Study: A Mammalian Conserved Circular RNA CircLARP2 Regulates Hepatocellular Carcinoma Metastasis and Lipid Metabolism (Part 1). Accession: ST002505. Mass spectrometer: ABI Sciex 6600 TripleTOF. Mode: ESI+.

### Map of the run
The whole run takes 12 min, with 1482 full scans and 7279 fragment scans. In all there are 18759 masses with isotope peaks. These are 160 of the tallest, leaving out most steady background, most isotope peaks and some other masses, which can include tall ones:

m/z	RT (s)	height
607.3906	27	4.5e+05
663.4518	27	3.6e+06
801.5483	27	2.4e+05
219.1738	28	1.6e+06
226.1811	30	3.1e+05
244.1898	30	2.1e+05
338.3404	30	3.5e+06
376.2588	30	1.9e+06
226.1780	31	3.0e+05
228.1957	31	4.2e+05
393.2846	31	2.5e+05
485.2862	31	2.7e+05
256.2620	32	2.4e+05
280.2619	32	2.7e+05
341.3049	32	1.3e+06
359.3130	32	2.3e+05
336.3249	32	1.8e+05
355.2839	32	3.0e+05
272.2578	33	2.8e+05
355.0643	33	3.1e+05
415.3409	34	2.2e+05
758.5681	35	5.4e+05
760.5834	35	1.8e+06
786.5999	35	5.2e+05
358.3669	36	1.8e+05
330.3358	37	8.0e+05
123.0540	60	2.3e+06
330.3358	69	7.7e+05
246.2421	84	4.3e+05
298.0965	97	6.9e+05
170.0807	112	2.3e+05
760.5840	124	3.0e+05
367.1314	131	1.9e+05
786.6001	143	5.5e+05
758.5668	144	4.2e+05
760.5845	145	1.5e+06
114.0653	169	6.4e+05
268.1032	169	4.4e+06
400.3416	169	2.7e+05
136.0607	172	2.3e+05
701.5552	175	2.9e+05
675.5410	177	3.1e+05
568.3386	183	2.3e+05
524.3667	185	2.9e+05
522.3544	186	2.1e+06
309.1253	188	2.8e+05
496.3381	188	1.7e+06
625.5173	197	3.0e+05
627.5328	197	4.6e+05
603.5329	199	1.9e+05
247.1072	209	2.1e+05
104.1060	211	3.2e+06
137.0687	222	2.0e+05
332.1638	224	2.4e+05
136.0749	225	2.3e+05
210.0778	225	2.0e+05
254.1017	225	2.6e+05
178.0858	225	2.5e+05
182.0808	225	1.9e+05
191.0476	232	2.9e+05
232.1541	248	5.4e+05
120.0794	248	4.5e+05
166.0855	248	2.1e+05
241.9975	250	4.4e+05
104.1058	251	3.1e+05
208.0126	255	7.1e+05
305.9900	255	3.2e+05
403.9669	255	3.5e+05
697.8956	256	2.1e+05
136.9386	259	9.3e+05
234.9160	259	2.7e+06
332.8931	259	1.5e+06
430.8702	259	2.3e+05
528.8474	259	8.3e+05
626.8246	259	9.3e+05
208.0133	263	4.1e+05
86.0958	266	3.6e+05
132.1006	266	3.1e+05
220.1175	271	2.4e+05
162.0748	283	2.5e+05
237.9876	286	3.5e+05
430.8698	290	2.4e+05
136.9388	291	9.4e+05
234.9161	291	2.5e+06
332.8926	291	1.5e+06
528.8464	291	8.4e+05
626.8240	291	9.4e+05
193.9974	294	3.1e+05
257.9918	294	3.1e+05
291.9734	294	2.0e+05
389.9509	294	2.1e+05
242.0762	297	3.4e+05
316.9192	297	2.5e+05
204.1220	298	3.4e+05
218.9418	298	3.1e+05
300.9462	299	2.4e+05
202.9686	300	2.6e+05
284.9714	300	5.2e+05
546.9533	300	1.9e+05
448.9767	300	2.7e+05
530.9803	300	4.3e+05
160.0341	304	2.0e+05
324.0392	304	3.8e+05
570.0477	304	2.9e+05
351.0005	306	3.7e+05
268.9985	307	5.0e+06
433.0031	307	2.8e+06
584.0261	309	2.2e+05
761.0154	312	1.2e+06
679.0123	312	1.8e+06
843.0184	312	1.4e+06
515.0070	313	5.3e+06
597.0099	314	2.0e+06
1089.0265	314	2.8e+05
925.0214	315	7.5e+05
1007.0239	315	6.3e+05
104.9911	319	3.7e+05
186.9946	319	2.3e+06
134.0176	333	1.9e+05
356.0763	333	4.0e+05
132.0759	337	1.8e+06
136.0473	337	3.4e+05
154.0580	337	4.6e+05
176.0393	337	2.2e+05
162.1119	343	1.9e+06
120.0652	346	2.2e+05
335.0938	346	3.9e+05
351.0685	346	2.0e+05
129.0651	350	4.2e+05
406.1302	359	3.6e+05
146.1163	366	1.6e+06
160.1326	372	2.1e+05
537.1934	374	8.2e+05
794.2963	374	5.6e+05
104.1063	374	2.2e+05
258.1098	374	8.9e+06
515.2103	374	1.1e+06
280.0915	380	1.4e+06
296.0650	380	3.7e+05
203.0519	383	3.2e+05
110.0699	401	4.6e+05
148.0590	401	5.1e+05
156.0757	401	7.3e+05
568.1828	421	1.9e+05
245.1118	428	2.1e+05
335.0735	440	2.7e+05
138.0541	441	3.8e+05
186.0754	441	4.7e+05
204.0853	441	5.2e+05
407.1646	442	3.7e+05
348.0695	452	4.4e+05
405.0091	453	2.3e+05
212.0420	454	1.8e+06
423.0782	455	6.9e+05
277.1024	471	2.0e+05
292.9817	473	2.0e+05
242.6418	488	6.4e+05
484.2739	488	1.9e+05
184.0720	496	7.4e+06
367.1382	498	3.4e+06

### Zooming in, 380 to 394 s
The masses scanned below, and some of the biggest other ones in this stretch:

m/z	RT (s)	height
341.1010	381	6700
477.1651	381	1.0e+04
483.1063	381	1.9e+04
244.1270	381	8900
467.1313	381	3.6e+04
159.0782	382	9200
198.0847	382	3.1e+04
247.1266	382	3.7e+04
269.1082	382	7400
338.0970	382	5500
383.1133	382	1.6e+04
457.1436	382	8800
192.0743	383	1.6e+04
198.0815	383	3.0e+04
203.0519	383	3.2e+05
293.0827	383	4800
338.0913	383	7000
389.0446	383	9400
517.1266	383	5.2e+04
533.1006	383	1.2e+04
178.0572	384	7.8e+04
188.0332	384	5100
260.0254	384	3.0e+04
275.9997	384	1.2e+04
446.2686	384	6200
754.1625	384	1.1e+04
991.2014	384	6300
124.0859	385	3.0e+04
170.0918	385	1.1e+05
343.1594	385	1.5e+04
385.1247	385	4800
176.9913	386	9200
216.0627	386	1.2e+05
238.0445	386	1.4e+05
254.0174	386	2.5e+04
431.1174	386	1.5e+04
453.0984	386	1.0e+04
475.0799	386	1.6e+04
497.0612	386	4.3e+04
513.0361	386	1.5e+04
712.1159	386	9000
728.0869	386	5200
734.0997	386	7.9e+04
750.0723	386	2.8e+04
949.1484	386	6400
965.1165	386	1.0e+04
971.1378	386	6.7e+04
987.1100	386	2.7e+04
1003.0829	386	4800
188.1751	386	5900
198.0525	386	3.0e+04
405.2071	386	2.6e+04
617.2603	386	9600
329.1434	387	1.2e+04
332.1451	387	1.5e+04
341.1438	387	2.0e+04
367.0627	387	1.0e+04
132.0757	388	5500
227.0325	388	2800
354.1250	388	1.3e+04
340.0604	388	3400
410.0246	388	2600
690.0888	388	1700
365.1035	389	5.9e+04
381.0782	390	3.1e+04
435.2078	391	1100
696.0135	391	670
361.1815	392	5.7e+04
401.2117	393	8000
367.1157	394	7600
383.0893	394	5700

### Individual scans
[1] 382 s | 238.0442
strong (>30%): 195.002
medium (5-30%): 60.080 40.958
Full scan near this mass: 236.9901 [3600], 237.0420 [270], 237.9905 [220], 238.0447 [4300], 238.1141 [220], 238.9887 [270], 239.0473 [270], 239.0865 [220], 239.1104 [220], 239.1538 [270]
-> Likely glycerol-3-phosphoethanolamine, NCCOP(=O)(O)OCC(O)CO (C5H14NO6P, [M+Na]+). Estimated probability 0.80.
Peaks: m/z 60.080 C3H10N+; m/z 195.002 C3H9NaO6P+ (loss of C2H5N)
Chance of each structure for C5H14NO6P [M+Na]+: glycerol-3-phosphoethanolamine, NCCOP(=O)(O)OCC(O)CO, p=80%; something else, p=20%

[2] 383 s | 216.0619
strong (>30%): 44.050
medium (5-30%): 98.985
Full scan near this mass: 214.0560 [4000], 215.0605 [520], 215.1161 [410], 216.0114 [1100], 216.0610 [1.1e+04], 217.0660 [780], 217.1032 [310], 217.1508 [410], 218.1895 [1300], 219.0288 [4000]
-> Appears at about the same time as scan 1, and the two masses fit one molecule, C5H14NO6P, as [M+Na]+ there and [M+H]+ here. Likely glycerol-3-phosphoethanolamine, NCCOP(=O)(O)OCC(O)CO (C5H14NO6P, [M+H]+). Estimated probability 0.77.
Peaks: m/z 44.050 C2H6N+; m/z 98.985 H4O4P+
Chance of each structure for C5H14NO6P [M+H]+: glycerol-3-phosphoethanolamine, NCCOP(=O)(O)OCC(O)CO, p=77%; something else, p=23%

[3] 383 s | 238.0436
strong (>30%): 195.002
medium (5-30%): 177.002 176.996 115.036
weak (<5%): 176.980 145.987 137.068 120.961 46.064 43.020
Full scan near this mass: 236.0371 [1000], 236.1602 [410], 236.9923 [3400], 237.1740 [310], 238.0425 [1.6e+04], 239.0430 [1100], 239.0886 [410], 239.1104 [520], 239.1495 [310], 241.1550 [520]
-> Tentatively glycerol-3-phosphoethanolamine, NCCOP(=O)(O)OCC(O)CO (C5H14NO6P, [M+Na]+). Estimated probability 0.59.
Peaks: m/z 46.064 C2H8N+; m/z 115.036 C3H8NaO3+; m/z 195.002 C3H9NaO6P+ (loss of C2H5N)
Chance of each structure for C5H14NO6P [M+Na]+: glycerol-3-phosphoethanolamine, NCCOP(=O)(O)OCC(O)CO, p=59%; something else, p=41%

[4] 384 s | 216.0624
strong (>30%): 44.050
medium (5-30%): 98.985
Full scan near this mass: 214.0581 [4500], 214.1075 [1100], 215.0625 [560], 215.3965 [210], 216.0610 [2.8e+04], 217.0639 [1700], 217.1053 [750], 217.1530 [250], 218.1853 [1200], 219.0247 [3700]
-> Elutes with scan 1, and together they fit one molecule, C5H14NO6P, as [M+Na]+ there and [M+H]+ here. Likely glycerol-3-phosphoethanolamine, NCCOP(=O)(O)OCC(O)CO (C5H14NO6P, [M+H]+). Estimated probability 0.77.
Peaks: m/z 44.050 C2H6N+; m/z 98.985 H4O4P+
Chance of each structure for C5H14NO6P [M+H]+: glycerol-3-phosphoethanolamine, NCCOP(=O)(O)OCC(O)CO, p=77%; something else, p=23%

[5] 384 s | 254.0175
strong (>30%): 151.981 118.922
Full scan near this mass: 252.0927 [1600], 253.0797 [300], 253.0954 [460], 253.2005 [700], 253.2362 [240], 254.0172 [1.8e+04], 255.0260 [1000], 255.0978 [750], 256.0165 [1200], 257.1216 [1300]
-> Appears at about the same time as scan 1, and the two masses fit one molecule, C5H14NO6P, as [M+Na]+ there and [M+K]+ here. The ion is then C5H14KNO6P+.

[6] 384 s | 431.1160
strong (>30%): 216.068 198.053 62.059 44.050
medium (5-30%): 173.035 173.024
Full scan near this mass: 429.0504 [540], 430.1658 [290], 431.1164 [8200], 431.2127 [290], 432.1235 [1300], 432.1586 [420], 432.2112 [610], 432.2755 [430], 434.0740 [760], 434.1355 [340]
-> Appears at about the same time as scan 1, and together they fit one molecule, C5H14NO6P, as [M+Na]+ there and [2M+H]+ here. The ion is then C10H29N2O12P2+.
Peaks: m/z 44.050 C2H6N+; m/z 62.059 C2H8NO+; m/z 198.053 C5H13NO5P+

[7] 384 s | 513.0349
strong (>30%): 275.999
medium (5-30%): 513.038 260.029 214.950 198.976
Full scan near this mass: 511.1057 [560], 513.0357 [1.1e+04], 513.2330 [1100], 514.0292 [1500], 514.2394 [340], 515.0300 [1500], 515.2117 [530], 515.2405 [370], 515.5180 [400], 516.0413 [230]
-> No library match. Candidate ion formulas, none certain: C12H20N4NaO13P2+ 0.26.

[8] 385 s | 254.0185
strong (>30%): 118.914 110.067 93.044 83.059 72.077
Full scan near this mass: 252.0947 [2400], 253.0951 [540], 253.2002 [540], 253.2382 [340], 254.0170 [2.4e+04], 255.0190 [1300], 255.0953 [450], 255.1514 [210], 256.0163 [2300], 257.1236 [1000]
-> Appears at about the same time as scan 1, and the two masses fit one molecule, C5H14NO6P, as [M+Na]+ there and [M+K]+ here. So this ion is probably C5H14KNO6P+.

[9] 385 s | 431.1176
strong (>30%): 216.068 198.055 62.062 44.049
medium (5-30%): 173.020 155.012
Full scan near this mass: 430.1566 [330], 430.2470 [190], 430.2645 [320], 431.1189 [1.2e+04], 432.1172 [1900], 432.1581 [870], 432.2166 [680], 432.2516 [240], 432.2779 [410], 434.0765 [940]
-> Appears at about the same time as scan 1, and the two masses fit one molecule, C5H14NO6P, as [M+Na]+ there and [2M+H]+ here. So this ion is probably C10H29N2O12P2+.
Peaks: m/z 44.049 C2H6N+

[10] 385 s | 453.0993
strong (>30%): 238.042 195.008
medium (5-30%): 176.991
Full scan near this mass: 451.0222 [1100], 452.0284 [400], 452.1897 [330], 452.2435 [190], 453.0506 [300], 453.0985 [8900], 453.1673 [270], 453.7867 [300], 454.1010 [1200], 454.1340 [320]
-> Comes out with scan 1, and the two masses fit one molecule, C5H14NO6P, as [M+Na]+ there and [2M+Na]+ here. Tentatively glycerol-3-phosphoethanolamine, NCCOP(=O)(O)OCC(O)CO (C5H14NO6P, [2M+Na]+). This ion alone may not settle the call. Estimated probability 0.59.

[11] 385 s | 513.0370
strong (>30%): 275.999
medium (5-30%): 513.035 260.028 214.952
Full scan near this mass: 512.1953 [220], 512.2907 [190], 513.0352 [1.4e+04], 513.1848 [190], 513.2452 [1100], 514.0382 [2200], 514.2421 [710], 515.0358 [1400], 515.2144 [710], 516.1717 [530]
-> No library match. Candidate ion formulas, none certain: C12H20N4NaO13P2+ 0.40.

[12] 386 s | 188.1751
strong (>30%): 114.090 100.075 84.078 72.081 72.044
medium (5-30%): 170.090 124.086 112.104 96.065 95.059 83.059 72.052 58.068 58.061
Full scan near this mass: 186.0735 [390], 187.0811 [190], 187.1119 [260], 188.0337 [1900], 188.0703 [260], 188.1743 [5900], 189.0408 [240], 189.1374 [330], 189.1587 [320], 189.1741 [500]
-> Tentatively N1-Acetylspermidine, CC(=O)NCCCNCCCCN or a related isomer (C9H21N3O, [M+H]+). Estimated probability 0.51. Class: Carboximidic acids and derivatives. A better scan would help confirm this.
Peaks: m/z 72.044 C3H6NO+; m/z 72.081 C4H10N+; m/z 83.059 C4H7N2+; m/z 95.059 C5H7N2+; m/z 100.075 C5H10NO+ (loss of C4H12N2); m/z 114.090 C6H12NO+ (loss of C3H10N2)
Chance of each structure for C9H21N3O [M+H]+: N1-Acetylspermidine, CC(=O)NCCCNCCCCN, p=34%; N8-Acetylspermidine, CC(=O)NCCCCNCCCN, p=4%; something else, p=62%

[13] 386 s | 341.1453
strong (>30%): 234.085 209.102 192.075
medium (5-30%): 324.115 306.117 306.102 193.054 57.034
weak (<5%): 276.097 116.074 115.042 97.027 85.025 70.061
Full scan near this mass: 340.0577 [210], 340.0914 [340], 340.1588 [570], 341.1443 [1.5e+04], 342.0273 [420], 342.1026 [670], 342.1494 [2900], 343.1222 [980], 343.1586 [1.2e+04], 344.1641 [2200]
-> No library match. Formula: undetermined. Precursor loses C5H8O4 to 209.102. Low-mass fragments fit 57.034 C3H5O+.

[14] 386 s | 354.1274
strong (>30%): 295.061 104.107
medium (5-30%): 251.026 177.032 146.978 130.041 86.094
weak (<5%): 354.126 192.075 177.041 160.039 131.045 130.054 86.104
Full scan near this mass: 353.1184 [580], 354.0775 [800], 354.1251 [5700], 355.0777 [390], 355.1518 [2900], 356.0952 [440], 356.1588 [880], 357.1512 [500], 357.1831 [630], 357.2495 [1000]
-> Best ion formula, uncertain: C11H26NNaO8P+. This ion alone may not settle the call. Much of the strong signal is not assigned to this ion.

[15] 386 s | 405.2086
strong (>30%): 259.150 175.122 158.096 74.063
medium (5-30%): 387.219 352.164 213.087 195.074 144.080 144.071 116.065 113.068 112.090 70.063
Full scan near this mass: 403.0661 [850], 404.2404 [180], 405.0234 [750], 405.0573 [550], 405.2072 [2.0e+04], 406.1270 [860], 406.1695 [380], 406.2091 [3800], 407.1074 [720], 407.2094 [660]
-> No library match. Formula: undetermined. Precursor loses C6H10O4 to 259.150. Low-mass fragments fit 158.096 C11H12N+.

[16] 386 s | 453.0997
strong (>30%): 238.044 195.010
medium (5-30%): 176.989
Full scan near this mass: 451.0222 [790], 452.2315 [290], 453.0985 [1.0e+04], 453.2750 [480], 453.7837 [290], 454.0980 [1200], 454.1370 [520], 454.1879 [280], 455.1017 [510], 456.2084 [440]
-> Elutes with scan 1, and together they fit one molecule, C5H14NO6P, as [M+Na]+ there and [2M+Na]+ here. Tentatively glycerol-3-phosphoethanolamine, NCCOP(=O)(O)OCC(O)CO (C5H14NO6P, [2M+Na]+). This ion alone may not settle the call. Estimated probability 0.59.
Peaks: m/z 238.044 C5H14NNaO6P+

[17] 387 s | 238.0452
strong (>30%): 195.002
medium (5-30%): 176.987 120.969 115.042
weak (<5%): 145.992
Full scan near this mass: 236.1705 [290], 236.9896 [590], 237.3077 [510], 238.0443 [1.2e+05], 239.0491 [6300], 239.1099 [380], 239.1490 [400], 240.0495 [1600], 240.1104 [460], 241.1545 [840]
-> Tentatively glycerol-3-phosphoethanolamine, NCCOP(=O)(O)OCC(O)CO (C5H14NO6P, [M+Na]+). Estimated probability 0.62.
Peaks: m/z 120.969 C2H2O4P+; m/z 195.002 C3H9NaO6P+ (loss of C2H5N)
Chance of each structure for C5H14NO6P [M+Na]+: glycerol-3-phosphoethanolamine, NCCOP(=O)(O)OCC(O)CO, p=62%; something else, p=38%

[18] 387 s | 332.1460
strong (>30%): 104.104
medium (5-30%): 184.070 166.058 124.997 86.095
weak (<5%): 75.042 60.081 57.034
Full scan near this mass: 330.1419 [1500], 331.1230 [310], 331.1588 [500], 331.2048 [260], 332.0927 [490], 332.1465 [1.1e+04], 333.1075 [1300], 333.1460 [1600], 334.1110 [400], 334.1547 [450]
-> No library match. Formula: undetermined.

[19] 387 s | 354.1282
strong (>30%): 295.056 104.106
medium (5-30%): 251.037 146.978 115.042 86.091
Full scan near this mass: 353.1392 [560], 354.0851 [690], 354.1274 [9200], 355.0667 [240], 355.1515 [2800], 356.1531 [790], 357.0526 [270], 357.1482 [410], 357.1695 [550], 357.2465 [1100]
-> Ion C11H26NNaO8P+, likely [M+Na]+ of C11H26NO8P; structure open. This ion alone may not settle the call. Estimated probability 0.78.
Peaks: m/z 104.106 C5H14NO+; m/z 295.056 C8H17NaO8P+ (loss of C3H9N)

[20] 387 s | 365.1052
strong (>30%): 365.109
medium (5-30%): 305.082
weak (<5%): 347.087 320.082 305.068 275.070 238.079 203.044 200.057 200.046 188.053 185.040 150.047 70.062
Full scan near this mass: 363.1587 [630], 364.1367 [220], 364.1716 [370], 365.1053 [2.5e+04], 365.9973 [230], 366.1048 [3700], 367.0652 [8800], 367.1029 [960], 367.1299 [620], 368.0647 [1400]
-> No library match. Formula: undetermined. Precursor loses CH3NO to 320.082, C2H4O2 to 305.082, C6H12O6 to 185.040.

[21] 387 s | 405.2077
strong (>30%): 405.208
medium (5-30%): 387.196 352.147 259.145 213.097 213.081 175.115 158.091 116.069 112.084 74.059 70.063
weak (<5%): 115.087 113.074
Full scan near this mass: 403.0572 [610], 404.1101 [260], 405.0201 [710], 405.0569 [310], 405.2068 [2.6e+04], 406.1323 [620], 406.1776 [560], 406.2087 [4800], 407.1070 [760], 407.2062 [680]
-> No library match. Formula: undetermined. Precursor loses H2O to 387.196. Low-mass fragments fit 115.087 C5H11N2O+, 74.059 C3H8NO+.

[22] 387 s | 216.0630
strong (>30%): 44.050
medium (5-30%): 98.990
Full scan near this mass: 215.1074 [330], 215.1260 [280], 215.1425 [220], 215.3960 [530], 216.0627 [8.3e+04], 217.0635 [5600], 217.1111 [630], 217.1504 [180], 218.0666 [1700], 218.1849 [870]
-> Appears at about the same time as scan 1, and the two masses fit one molecule, C5H14NO6P, as [M+Na]+ there and [M+H]+ here. Likely glycerol-3-phosphoethanolamine, NCCOP(=O)(O)OCC(O)CO (C5H14NO6P, [M+H]+). Estimated probability 0.77.
Peaks: m/z 44.050 C2H6N+
Chance of each structure for C5H14NO6P [M+H]+: glycerol-3-phosphoethanolamine, NCCOP(=O)(O)OCC(O)CO, p=77%; something else, p=23%

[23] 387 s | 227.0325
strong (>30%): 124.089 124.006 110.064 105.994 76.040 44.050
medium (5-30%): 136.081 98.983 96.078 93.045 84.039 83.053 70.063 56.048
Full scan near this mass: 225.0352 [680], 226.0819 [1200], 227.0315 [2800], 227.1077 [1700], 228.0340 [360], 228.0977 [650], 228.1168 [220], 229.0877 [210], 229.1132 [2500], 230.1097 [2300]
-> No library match. Formula: undetermined. Low-mass fragments fit 76.040 C2H6NO2+, 44.050 C2H6N+.

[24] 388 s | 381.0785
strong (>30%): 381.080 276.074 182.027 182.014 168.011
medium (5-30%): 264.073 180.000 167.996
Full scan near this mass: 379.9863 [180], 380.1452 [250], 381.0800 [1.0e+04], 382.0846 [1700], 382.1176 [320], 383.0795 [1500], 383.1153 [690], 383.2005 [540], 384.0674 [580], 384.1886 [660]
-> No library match. Candidate ion formulas, none certain: C13H21N2O7S2+ 0.30.

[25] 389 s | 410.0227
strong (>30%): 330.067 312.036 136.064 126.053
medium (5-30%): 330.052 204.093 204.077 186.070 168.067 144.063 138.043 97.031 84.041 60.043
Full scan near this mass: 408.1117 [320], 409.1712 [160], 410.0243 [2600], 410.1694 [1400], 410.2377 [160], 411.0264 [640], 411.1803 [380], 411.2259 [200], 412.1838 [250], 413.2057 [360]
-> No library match. Candidate ion formulas, none certain: C17H13N3NaO4S2+ 0.09. Precursor loses SO3 to 330.067.

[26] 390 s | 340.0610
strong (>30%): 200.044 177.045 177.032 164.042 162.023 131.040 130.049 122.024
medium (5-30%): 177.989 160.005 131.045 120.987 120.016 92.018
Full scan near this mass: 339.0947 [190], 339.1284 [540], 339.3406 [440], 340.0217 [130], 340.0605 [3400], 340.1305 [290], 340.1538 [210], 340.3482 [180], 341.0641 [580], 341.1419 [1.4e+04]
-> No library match. Candidate ion formulas, none certain: C13H14N3O6S+ 0.13.

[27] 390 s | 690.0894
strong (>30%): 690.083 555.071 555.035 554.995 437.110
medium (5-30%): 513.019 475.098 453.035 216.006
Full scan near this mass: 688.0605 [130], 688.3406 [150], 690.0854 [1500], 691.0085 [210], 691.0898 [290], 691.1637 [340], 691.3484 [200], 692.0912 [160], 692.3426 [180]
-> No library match. Formula: undetermined.

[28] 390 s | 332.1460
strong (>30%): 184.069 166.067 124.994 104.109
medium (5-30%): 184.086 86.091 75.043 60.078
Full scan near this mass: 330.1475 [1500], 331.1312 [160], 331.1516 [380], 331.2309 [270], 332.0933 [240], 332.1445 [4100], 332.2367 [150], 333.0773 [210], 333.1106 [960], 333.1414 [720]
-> Comes out with scan 19, and the two masses fit one molecule, C11H26NO8P, as [M+Na]+ there and [M+H]+ here. So this ion is probably C11H27NO8P+.

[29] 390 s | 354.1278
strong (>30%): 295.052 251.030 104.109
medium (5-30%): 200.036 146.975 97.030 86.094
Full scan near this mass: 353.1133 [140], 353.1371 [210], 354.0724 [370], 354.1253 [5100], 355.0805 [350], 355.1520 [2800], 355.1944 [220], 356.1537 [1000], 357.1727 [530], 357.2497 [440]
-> Best ion formula, uncertain: C11H26NNaO8P+. This ion alone may not settle the call. Much of the strong signal is not assigned to this ion.

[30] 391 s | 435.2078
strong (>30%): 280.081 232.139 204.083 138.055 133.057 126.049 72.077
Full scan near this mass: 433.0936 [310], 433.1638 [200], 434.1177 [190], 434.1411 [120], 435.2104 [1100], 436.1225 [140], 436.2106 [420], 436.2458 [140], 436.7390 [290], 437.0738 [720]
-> Best ion formula, uncertain: C17H31N4O9+. A better scan would help confirm this.

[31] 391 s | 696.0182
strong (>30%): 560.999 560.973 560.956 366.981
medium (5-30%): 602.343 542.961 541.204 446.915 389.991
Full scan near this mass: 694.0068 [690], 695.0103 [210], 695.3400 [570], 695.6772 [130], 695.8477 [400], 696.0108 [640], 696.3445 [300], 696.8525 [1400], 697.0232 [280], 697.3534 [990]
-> Likely inorganic or metal-containing ion. Estimated probability 0.65.

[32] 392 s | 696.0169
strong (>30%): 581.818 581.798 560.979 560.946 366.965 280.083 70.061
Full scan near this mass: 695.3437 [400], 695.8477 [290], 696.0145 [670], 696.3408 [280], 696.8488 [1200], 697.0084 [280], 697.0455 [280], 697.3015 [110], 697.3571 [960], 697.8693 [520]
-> Likely inorganic or metal-containing ion. Estimated probability 0.65. The spectrum may be mixed.

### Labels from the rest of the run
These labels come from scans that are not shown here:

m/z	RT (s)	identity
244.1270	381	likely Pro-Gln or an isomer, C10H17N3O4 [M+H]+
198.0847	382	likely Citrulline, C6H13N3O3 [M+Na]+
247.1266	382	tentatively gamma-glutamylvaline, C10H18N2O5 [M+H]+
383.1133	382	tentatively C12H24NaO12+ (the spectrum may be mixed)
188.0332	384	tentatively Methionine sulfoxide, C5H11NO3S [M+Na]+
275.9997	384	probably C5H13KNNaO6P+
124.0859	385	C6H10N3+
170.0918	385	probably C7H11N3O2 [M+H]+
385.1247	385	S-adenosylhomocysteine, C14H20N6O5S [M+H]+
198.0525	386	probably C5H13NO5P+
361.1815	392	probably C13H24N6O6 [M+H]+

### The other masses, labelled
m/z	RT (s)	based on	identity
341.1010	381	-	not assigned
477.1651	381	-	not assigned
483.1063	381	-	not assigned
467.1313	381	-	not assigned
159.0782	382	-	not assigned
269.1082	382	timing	probably [M+Na]+ of the molecule that gives 247.1266 (tentatively gamma-glutamylvaline)
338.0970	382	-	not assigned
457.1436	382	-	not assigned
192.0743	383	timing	probably [M+Na]+ of the molecule that gives 170.0918 (C7H11N3O2)
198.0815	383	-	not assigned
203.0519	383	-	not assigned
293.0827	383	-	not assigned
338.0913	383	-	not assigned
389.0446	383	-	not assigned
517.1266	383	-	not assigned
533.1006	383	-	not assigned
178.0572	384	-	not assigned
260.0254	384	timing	probably [M+2Na-H]+ of the molecule that gives 238.0445 (likely glycerol-3-phosphoethanolamine)
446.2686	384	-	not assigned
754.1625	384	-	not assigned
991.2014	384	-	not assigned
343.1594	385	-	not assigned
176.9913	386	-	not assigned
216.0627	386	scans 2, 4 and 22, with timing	probably [M+H]+ of the molecule that gives 238.0445 (likely glycerol-3-phosphoethanolamine)
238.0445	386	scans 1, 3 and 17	likely glycerol-3-phosphoethanolamine, C5H14NO6P [M+Na]+
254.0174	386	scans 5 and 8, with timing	probably [M+K]+ of the molecule that gives 238.0445 (likely glycerol-3-phosphoethanolamine)
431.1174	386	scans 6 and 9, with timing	probably [2M+H]+ of the molecule that gives 238.0445 (likely glycerol-3-phosphoethanolamine)
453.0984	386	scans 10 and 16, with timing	probably [2M+Na]+ of the molecule that gives 238.0445 (likely glycerol-3-phosphoethanolamine)
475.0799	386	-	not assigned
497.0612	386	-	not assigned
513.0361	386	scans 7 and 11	not assigned
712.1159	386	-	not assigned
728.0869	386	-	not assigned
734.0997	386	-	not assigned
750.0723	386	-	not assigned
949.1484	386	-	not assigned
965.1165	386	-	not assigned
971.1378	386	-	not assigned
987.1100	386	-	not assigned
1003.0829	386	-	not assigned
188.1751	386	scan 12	tentatively N1-Acetylspermidine or an isomer, C9H21N3O [M+H]+
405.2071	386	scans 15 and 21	not assigned
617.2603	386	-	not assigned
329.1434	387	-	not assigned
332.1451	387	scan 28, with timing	probably [M+H]+ of the molecule that gives 354.1250 (C11H26NO8P)
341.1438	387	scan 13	not assigned
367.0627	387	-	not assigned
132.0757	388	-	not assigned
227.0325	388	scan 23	not assigned
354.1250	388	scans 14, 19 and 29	probably C11H26NO8P [M+Na]+
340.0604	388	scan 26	not assigned
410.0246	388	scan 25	not assigned
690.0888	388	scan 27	not assigned
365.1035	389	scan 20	not assigned
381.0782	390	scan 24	not assigned
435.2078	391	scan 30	tentatively C17H31N4O9+
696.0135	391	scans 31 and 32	probably an inorganic or metal-containing ion
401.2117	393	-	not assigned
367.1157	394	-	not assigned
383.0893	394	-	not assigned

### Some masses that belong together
- At 382 s, 2 masses probably come from one molecule, tentatively gamma-glutamylvaline (C10H18N2O5): 247.1266 [M+H]+ and 269.1082 [M+Na]+.
- At 385 s, 2 masses probably come from one molecule, C7H11N3O2: 170.0918 [M+H]+ and 192.0743 [M+Na]+.
- At 386 s, 6 masses probably come from one molecule, likely glycerol-3-phosphoethanolamine (C5H14NO6P): 238.0445 [M+Na]+, 216.0627 [M+H]+, 254.0174 [M+K]+, 260.0254 [M+2Na-H]+, 431.1174 [2M+H]+ and 453.0984 [2M+Na]+.
- At 388 s, 2 masses probably come from one molecule, C11H26NO8P: 354.1250 [M+Na]+ and 332.1451 [M+H]+.